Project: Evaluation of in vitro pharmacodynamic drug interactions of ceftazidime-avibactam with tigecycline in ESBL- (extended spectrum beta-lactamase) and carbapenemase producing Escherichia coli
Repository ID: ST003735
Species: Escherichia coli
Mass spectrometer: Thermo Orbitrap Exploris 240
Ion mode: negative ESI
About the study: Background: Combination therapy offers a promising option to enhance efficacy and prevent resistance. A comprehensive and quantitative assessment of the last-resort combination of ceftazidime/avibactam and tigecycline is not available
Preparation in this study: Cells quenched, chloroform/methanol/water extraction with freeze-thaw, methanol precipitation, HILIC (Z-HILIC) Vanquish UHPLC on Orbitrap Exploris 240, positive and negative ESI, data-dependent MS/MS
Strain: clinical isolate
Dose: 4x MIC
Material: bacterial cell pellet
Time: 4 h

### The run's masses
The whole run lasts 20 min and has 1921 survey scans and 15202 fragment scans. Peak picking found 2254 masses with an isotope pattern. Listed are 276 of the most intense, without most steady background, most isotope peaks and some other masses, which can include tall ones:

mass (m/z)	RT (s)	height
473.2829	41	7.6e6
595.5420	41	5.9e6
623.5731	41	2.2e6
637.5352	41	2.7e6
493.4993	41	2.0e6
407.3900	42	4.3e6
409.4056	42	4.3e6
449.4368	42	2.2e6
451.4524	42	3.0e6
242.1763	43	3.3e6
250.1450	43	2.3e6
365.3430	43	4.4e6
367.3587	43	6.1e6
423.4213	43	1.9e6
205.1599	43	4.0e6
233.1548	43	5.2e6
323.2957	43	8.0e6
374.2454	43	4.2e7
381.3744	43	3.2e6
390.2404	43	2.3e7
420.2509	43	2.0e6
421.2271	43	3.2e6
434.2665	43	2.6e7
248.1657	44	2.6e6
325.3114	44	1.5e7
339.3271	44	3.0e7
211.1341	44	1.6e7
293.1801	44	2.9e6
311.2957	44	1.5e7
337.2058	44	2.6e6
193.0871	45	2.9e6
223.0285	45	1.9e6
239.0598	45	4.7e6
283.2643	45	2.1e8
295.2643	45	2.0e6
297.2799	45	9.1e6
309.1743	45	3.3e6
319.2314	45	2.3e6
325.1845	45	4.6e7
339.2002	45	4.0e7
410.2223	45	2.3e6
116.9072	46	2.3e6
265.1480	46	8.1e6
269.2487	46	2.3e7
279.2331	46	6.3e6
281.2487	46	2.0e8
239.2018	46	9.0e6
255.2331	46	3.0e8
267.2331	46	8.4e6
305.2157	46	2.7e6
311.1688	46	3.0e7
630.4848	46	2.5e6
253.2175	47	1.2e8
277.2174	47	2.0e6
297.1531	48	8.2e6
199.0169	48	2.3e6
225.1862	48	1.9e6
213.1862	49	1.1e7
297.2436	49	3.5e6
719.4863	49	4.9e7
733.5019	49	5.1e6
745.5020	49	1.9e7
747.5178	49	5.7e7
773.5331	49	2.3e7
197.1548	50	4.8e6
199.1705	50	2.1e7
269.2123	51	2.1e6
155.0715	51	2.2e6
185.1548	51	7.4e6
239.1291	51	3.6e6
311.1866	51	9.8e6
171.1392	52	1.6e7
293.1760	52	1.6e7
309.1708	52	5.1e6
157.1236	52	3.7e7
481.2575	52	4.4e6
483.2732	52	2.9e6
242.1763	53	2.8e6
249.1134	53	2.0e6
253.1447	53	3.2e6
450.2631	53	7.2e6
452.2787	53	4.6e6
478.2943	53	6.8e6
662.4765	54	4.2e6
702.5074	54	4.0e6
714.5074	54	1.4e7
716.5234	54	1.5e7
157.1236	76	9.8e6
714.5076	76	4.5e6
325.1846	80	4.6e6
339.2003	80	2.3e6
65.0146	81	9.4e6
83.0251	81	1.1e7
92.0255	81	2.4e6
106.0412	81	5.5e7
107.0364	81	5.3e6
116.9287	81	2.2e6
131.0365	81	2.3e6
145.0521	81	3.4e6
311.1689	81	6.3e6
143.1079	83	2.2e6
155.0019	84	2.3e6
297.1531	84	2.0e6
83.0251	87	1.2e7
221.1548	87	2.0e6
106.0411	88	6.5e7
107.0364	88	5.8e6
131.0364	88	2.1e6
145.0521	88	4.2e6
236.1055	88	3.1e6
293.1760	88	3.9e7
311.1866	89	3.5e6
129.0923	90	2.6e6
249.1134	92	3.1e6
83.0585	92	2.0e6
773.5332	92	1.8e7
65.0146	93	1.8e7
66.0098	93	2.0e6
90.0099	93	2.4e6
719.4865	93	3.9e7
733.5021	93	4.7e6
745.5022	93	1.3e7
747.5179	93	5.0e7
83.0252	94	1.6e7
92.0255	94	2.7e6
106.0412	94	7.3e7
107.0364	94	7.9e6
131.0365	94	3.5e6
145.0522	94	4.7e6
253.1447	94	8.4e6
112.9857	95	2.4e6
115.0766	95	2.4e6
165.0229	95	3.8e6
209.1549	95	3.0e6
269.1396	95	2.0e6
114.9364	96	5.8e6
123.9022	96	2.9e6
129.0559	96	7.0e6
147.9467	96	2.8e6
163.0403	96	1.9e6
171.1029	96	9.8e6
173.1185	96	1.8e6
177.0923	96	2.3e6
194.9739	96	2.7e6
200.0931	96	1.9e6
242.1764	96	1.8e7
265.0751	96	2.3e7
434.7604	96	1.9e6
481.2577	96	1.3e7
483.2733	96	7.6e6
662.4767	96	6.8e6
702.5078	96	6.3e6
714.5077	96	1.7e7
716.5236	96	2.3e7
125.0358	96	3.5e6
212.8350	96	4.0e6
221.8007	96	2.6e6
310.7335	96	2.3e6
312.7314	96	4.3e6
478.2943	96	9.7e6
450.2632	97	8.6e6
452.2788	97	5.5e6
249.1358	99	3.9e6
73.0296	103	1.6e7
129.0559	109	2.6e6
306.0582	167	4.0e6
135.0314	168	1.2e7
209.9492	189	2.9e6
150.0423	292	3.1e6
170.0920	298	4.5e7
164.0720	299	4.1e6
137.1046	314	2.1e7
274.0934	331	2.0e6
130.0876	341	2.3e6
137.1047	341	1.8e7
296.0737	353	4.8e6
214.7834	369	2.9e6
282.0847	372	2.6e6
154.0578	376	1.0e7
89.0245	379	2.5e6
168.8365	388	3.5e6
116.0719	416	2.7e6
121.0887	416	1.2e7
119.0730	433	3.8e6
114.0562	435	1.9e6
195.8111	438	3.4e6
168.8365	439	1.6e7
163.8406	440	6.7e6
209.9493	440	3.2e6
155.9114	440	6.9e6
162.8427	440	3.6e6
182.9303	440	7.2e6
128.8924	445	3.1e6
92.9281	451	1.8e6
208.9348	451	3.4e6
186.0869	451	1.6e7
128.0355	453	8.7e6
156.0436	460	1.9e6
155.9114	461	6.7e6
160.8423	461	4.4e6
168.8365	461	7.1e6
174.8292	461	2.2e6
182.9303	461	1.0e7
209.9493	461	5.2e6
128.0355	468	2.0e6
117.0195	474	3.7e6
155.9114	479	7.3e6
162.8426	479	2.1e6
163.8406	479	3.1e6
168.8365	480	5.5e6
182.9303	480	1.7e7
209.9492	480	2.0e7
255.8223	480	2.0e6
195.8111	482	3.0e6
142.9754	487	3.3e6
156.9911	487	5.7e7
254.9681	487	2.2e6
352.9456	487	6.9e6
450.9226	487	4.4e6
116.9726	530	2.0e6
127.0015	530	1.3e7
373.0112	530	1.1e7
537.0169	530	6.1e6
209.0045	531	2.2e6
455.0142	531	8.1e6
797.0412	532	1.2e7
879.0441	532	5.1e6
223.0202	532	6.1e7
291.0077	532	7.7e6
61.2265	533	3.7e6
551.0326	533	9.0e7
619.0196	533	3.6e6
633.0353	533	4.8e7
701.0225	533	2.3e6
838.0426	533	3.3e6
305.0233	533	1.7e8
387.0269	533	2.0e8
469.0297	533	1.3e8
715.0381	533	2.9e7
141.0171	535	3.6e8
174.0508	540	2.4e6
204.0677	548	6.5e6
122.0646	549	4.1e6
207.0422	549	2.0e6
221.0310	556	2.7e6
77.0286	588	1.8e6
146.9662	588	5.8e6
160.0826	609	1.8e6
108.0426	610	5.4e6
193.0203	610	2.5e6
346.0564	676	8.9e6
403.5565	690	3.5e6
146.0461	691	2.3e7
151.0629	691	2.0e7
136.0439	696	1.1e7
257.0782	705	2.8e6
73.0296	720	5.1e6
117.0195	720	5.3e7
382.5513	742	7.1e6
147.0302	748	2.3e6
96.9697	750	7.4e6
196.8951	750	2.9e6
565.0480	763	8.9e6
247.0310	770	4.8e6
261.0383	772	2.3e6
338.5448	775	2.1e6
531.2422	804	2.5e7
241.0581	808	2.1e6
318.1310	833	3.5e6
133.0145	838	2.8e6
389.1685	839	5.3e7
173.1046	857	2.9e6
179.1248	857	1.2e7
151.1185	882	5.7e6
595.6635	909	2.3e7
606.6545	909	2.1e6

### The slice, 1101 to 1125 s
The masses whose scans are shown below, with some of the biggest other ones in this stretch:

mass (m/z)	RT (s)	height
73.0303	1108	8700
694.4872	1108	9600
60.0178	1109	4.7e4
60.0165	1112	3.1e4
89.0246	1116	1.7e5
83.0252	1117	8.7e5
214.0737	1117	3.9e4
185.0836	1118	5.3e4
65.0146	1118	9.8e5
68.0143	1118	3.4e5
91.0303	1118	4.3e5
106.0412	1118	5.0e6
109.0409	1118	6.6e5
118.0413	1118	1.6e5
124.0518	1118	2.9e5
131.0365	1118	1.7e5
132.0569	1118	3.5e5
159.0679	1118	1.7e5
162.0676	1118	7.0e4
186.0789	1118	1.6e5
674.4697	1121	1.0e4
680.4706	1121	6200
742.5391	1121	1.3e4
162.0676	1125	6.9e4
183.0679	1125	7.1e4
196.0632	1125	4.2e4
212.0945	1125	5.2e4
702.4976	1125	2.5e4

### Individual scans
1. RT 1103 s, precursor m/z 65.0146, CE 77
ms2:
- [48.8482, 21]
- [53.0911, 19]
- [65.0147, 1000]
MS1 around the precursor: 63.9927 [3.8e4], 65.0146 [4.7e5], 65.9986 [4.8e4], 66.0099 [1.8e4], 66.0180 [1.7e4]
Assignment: Composition C3HN2-; not identified further. This scan alone may not settle the call.

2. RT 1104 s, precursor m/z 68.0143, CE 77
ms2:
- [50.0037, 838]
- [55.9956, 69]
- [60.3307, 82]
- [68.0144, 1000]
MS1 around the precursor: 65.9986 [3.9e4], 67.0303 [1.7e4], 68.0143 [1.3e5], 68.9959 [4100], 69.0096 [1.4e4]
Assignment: C3H2NO-; most likely C3H3NO as [M-H]-. No structure assigned. This scan alone may not settle the call.
Peak assignments:
  50.0037: C3N-
  68.0144: C3H2NO- (precursor)

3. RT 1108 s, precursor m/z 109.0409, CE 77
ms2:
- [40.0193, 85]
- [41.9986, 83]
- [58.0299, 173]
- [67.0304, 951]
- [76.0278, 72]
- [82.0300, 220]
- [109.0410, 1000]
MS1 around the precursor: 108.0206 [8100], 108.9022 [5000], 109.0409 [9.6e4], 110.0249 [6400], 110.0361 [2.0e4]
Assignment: C5H5N2O-; most likely C5H6N2O as [M-H]-. No structure assigned.
Chance of each structure for C5H6N2O [M-H]-:
  N-(1-cyanoethenyl)acetamide, C=C(C#N)NC(C)=O: 0.09
  N-[(Z)-2-cyanoethenyl]acetamide, CC(=O)NC=CC#N: 0.08
  other: 0.83
Peak assignments:
  40.0193: C2H2N-
  41.9986: CNO-
  67.0304: C3H3N2-
  82.0300: C4H4NO-
  109.0410: C5H5N2O- (precursor)

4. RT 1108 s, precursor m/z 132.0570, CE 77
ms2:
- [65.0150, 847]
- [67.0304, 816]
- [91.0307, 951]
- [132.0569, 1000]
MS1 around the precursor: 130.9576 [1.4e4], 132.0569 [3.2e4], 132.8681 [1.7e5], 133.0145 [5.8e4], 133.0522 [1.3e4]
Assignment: C7H6N3-; most likely C7H7N3 as [M-H]-. No structure assigned.
Peak assignments:
  65.0150: C3HN2-
  67.0304: C3H3N2-
  91.0307: C5H3N2-
  132.0569: C7H6N3- (precursor)

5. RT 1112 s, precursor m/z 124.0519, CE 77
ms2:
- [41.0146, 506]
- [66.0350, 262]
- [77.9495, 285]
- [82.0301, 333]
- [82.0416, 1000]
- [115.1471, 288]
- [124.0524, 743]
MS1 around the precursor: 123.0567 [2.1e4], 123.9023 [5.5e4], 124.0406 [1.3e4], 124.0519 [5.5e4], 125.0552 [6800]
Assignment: C5H6N3O-; most likely C5H7N3O as [M-H]-. No structure assigned.
Chance of each structure for C5H7N3O [M-H]-:
  CC1=NC(=N)NC(=O)C1 (in silico): 0.06
  6-amino-2-imino-3H-pyridin-4-ol, N=C1CC(O)=CC(N)=N1: 0.04
  other: 0.90
Peak assignments:
  66.0350: C4H4N-
  82.0301: C4H4NO-
  82.0416: C3H4N3-
  124.0524: C5H6N3O- (precursor)

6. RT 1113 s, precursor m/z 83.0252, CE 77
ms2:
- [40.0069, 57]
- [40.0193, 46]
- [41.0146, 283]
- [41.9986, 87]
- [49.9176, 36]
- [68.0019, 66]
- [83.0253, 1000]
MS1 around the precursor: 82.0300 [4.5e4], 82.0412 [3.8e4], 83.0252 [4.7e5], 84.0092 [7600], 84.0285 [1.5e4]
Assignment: C3H3N2O-; most likely C3H4N2O as [M-H]-. No structure assigned.
Chance of each structure for C3H4N2O [M-H]-:
  N-cyanoacetamide, CC(=O)NC#N: 0.31
  other: 0.69
Peak assignments:
  40.0193: C2H2N-
  41.9986: CNO-
  68.0019: C2N2O-•
  83.0253: C3H3N2O- (precursor)

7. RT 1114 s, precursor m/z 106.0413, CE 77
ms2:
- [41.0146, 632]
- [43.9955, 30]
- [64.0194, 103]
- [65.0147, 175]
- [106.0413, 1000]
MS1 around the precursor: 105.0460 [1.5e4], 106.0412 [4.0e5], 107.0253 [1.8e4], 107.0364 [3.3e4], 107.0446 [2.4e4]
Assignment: C5H4N3-; most likely C5H5N3 as [M-H]-. No structure assigned.
Chance of each structure for C5H5N3 [M-H]-:
  5-ethynyl-1H-imidazol-2-amine, C#Cc1cnc(N)[nH]1: 0.10
  CC(CC#N)=NC#N (in silico): 0.04
  other: 0.86
Peak assignments:
  64.0194: C4H2N-
  65.0147: C3HN2-
  106.0413: C5H4N3- (precursor)

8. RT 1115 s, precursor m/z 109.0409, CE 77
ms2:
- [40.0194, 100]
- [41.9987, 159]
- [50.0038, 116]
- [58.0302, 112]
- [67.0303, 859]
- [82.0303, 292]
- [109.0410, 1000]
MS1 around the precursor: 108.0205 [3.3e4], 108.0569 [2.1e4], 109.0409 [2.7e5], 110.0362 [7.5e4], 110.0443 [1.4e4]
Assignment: C5H5N2O-; most likely C5H6N2O as [M-H]-. No structure assigned.
Chance of each structure for C5H6N2O [M-H]-:
  N-[(Z)-2-cyanoethenyl]acetamide, CC(=O)NC=CC#N: 0.31
  N-(1-cyanoethenyl)acetamide, C=C(C#N)NC(C)=O: 0.12
  1-Acetylimidazole, CC(=O)n1ccnc1: 0.04
  other: 0.53
Peak assignments:
  40.0194: C2H2N-
  41.9987: CNO-
  50.0038: C3N-
  67.0303: C3H3N2-
  82.0303: C4H4NO-
  109.0410: C5H5N2O- (precursor)

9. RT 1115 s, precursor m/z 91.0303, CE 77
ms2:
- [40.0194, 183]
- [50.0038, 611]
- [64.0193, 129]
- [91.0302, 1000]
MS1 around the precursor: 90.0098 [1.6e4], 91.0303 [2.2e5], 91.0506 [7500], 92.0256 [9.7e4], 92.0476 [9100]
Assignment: Composition C5H3N2-; not identified further.
Peak assignments:
  50.0038: C3N-
  64.0193: C4H2N-
  91.0302: C5H3N2- (precursor)

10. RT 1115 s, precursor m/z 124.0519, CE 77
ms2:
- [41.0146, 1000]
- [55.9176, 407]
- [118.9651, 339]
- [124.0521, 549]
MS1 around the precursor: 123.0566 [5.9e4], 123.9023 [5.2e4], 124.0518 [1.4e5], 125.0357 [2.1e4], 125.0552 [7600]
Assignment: Composition C5H6N3O-; not identified further.
Chance of each structure for C5H7N3O [M-H]-:
  5-imino-1-methyl-4-methylideneimidazolidin-2-one, C=C1NC(=O)N(C)C1=N: 0.14
  other: 0.86

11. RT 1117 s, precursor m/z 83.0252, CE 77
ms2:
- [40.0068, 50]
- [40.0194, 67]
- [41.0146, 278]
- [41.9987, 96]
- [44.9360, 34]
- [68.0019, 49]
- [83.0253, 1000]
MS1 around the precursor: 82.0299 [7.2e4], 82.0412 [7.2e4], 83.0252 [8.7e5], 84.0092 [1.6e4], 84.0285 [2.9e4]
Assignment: Composition C3H3N2O-; not identified further.
Peak assignments:
  40.0194: C2H2N-
  41.9987: CNO-
  68.0019: C2N2O-•
  83.0253: C3H3N2O- (precursor)

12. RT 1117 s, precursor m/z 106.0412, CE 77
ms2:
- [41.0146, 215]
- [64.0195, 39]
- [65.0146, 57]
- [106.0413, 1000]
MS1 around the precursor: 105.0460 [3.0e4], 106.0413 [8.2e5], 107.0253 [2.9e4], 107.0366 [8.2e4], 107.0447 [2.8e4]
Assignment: C5H4N3-; most likely C5H5N3 as [M-H]-. No structure assigned.
Chance of each structure for C5H5N3 [M-H]-:
  5-ethynyl-1H-imidazol-2-amine, C#Cc1cnc(N)[nH]1: 0.10
  CC(CC#N)=NC#N (in silico): 0.04
  other: 0.86
Peak assignments:
  64.0195: C4H2N-
  65.0146: C3HN2-
  106.0413: C5H4N3- (precursor)

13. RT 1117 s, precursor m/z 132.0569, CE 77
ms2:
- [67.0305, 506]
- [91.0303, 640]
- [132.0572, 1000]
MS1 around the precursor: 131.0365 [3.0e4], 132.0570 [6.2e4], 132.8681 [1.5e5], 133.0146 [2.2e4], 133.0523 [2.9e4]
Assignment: C7H6N3-; most likely C7H7N3 as [M-H]-. No structure assigned.
Chance of each structure for C7H7N3 [M-H]-:
  1-(1H-pyrrol-2-yl)imidazole, c1c[nH]c(-n2ccnc2)c1: 0.06
  imidazo[1,2-a]pyridin-5-amine, Nc1cccc2nccn12: 0.06
  3-(cyanomethyl)pentanedinitrile, N#CCC(CC#N)CC#N: 0.06
  2-(1H-pyrrol-2-yl)-1H-imidazole, c1c[nH]c(-c2ncc[nH]2)c1: 0.05
  1-(1H-pyrrol-3-yl)imidazole, c1cn(-c2cc[nH]c2)cn1: 0.04
  other: 0.73
Peak assignments:
  67.0305: C3H3N2-
  91.0303: C5H3N2-
  132.0572: C7H6N3- (precursor)

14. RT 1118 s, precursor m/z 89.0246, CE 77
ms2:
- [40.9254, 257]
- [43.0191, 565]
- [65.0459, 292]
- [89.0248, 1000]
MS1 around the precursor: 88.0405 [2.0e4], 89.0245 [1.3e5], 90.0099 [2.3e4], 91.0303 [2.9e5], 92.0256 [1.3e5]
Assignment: Composition C3H5O3-; not identified further.
Peak assignments:
  43.0191: C2H3O-
  89.0248: C3H5O3- (precursor)

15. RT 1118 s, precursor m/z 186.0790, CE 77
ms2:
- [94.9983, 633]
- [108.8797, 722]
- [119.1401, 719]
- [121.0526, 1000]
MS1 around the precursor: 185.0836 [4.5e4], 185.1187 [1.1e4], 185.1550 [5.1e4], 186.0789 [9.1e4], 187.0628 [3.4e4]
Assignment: Composition C9H8N5-; not identified further. This scan alone may not settle the call. Some main peaks are unassigned, so the spectrum may be mixed.

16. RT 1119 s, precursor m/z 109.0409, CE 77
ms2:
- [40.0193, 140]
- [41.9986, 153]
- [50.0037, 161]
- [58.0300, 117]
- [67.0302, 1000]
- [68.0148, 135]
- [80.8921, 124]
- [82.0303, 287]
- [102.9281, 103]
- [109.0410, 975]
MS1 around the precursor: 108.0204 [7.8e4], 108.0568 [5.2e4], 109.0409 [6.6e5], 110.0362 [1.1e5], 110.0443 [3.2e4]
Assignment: C5H5N2O-; most likely C5H6N2O as [M-H]-. No structure assigned.
Chance of each structure for C5H6N2O [M-H]-:
  N-[(Z)-2-cyanoethenyl]acetamide, CC(=O)NC=CC#N: 0.30
  N-(1-cyanoethenyl)acetamide, C=C(C#N)NC(C)=O: 0.08
  other: 0.62
Peak assignments:
  40.0193: C2H2N-
  41.9986: CNO-
  50.0037: C3N-
  67.0302: C3H3N2-
  68.0148: C3H2NO-
  82.0303: C4H4NO-
  109.0410: C5H5N2O- (precursor)

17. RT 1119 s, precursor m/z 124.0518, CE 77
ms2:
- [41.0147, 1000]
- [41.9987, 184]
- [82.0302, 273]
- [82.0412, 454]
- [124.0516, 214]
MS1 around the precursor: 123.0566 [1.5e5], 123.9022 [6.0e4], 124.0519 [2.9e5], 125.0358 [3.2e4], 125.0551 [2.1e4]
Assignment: Composition C5H6N3O-; not identified further.
Peak assignments:
  41.9987: CNO-
  82.0302: C4H4NO-
  82.0412: C3H4N3-
  124.0516: C5H6N3O- (precursor)

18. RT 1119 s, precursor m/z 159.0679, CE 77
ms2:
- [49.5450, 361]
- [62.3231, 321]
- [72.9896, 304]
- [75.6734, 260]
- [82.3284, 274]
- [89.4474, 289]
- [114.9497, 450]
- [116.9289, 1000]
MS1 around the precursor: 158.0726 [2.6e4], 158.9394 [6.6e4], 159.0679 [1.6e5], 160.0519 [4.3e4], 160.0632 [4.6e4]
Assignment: Ion formula probably C8H7N4-. Some main peaks are unassigned, so the spectrum may be mixed.

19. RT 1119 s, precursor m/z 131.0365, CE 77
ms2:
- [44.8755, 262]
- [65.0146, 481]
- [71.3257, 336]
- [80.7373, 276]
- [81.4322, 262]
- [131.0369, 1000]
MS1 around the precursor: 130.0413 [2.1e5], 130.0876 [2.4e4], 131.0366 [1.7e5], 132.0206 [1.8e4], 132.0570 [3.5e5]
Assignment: Ion formula probably C6H3N4-. Another ion of the same compound would help confirm this.

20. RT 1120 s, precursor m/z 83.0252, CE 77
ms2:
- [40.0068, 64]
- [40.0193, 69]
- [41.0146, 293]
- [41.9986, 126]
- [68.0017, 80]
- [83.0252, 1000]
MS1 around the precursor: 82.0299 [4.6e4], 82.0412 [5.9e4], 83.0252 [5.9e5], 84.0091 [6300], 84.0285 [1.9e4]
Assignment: Composition C3H3N2O-; not identified further.
Peak assignments:
  40.0193: C2H2N-
  41.9986: CNO-
  68.0017: C2N2O-•
  83.0252: C3H3N2O- (precursor)

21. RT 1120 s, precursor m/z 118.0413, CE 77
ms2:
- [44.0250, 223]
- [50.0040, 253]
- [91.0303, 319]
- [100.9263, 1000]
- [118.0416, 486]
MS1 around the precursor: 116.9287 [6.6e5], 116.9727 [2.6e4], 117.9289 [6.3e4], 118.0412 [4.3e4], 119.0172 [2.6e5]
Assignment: Ion formula probably C6H4N3-. This scan alone may not settle the call. The spectrum may be mixed.

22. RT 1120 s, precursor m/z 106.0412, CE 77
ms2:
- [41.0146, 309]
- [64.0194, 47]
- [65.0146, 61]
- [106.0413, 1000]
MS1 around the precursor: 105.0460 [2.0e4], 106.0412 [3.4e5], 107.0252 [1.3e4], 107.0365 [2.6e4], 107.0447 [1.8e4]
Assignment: C5H4N3-; most likely C5H5N3 as [M-H]-. No structure assigned.
Chance of each structure for C5H5N3 [M-H]-:
  5-ethynyl-1H-imidazol-2-amine, C#Cc1cnc(N)[nH]1: 0.10
  CC(CC#N)=NC#N (in silico): 0.04
  other: 0.86
Peak assignments:
  64.0194: C4H2N-
  65.0146: C3HN2-
  106.0413: C5H4N3- (precursor)

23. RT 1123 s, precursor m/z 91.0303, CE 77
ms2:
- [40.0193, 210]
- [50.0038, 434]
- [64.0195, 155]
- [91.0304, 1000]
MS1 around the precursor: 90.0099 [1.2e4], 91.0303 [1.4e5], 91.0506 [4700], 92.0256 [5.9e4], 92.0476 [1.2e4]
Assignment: Composition C5H3N2-; not identified further.
Peak assignments:
  50.0038: C3N-
  64.0195: C4H2N-
  91.0304: C5H3N2- (precursor)

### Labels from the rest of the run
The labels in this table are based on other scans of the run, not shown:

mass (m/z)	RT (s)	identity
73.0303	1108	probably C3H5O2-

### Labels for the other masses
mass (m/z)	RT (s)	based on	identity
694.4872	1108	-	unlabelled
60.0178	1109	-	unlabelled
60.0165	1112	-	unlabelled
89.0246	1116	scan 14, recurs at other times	C3H5O3- (perhaps background, or a peak's tail)
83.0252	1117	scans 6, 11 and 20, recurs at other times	probably C3H4N2O [M-H]- (perhaps background, or a peak's tail)
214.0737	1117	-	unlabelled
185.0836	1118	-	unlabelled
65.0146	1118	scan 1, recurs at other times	probably C3HN2- (perhaps background, or a peak's tail)
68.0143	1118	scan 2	probably C3H3NO [M-H]-
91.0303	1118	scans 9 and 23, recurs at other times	C5H3N2- (perhaps background, or a peak's tail)
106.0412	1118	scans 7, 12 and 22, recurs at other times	probably C5H5N3 [M-H]- (perhaps background, or a peak's tail)
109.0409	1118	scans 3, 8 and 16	probably C5H6N2O [M-H]-
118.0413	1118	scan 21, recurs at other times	tentatively C6H4N3- (the spectrum may be mixed) (perhaps background, or a peak's tail)
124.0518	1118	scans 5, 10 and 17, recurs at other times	probably C5H7N3O [M-H]- (perhaps background, or a peak's tail)
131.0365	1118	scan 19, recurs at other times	tentatively C6H3N4- (perhaps background, or a peak's tail)
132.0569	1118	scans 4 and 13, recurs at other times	probably C7H7N3 [M-H]- (perhaps background, or a peak's tail)
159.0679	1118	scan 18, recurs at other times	tentatively C8H7N4- (the spectrum may be mixed) (perhaps background, or a peak's tail)
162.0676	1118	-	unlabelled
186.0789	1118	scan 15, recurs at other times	probably C9H8N5- (the spectrum may be mixed) (perhaps background, or a peak's tail)
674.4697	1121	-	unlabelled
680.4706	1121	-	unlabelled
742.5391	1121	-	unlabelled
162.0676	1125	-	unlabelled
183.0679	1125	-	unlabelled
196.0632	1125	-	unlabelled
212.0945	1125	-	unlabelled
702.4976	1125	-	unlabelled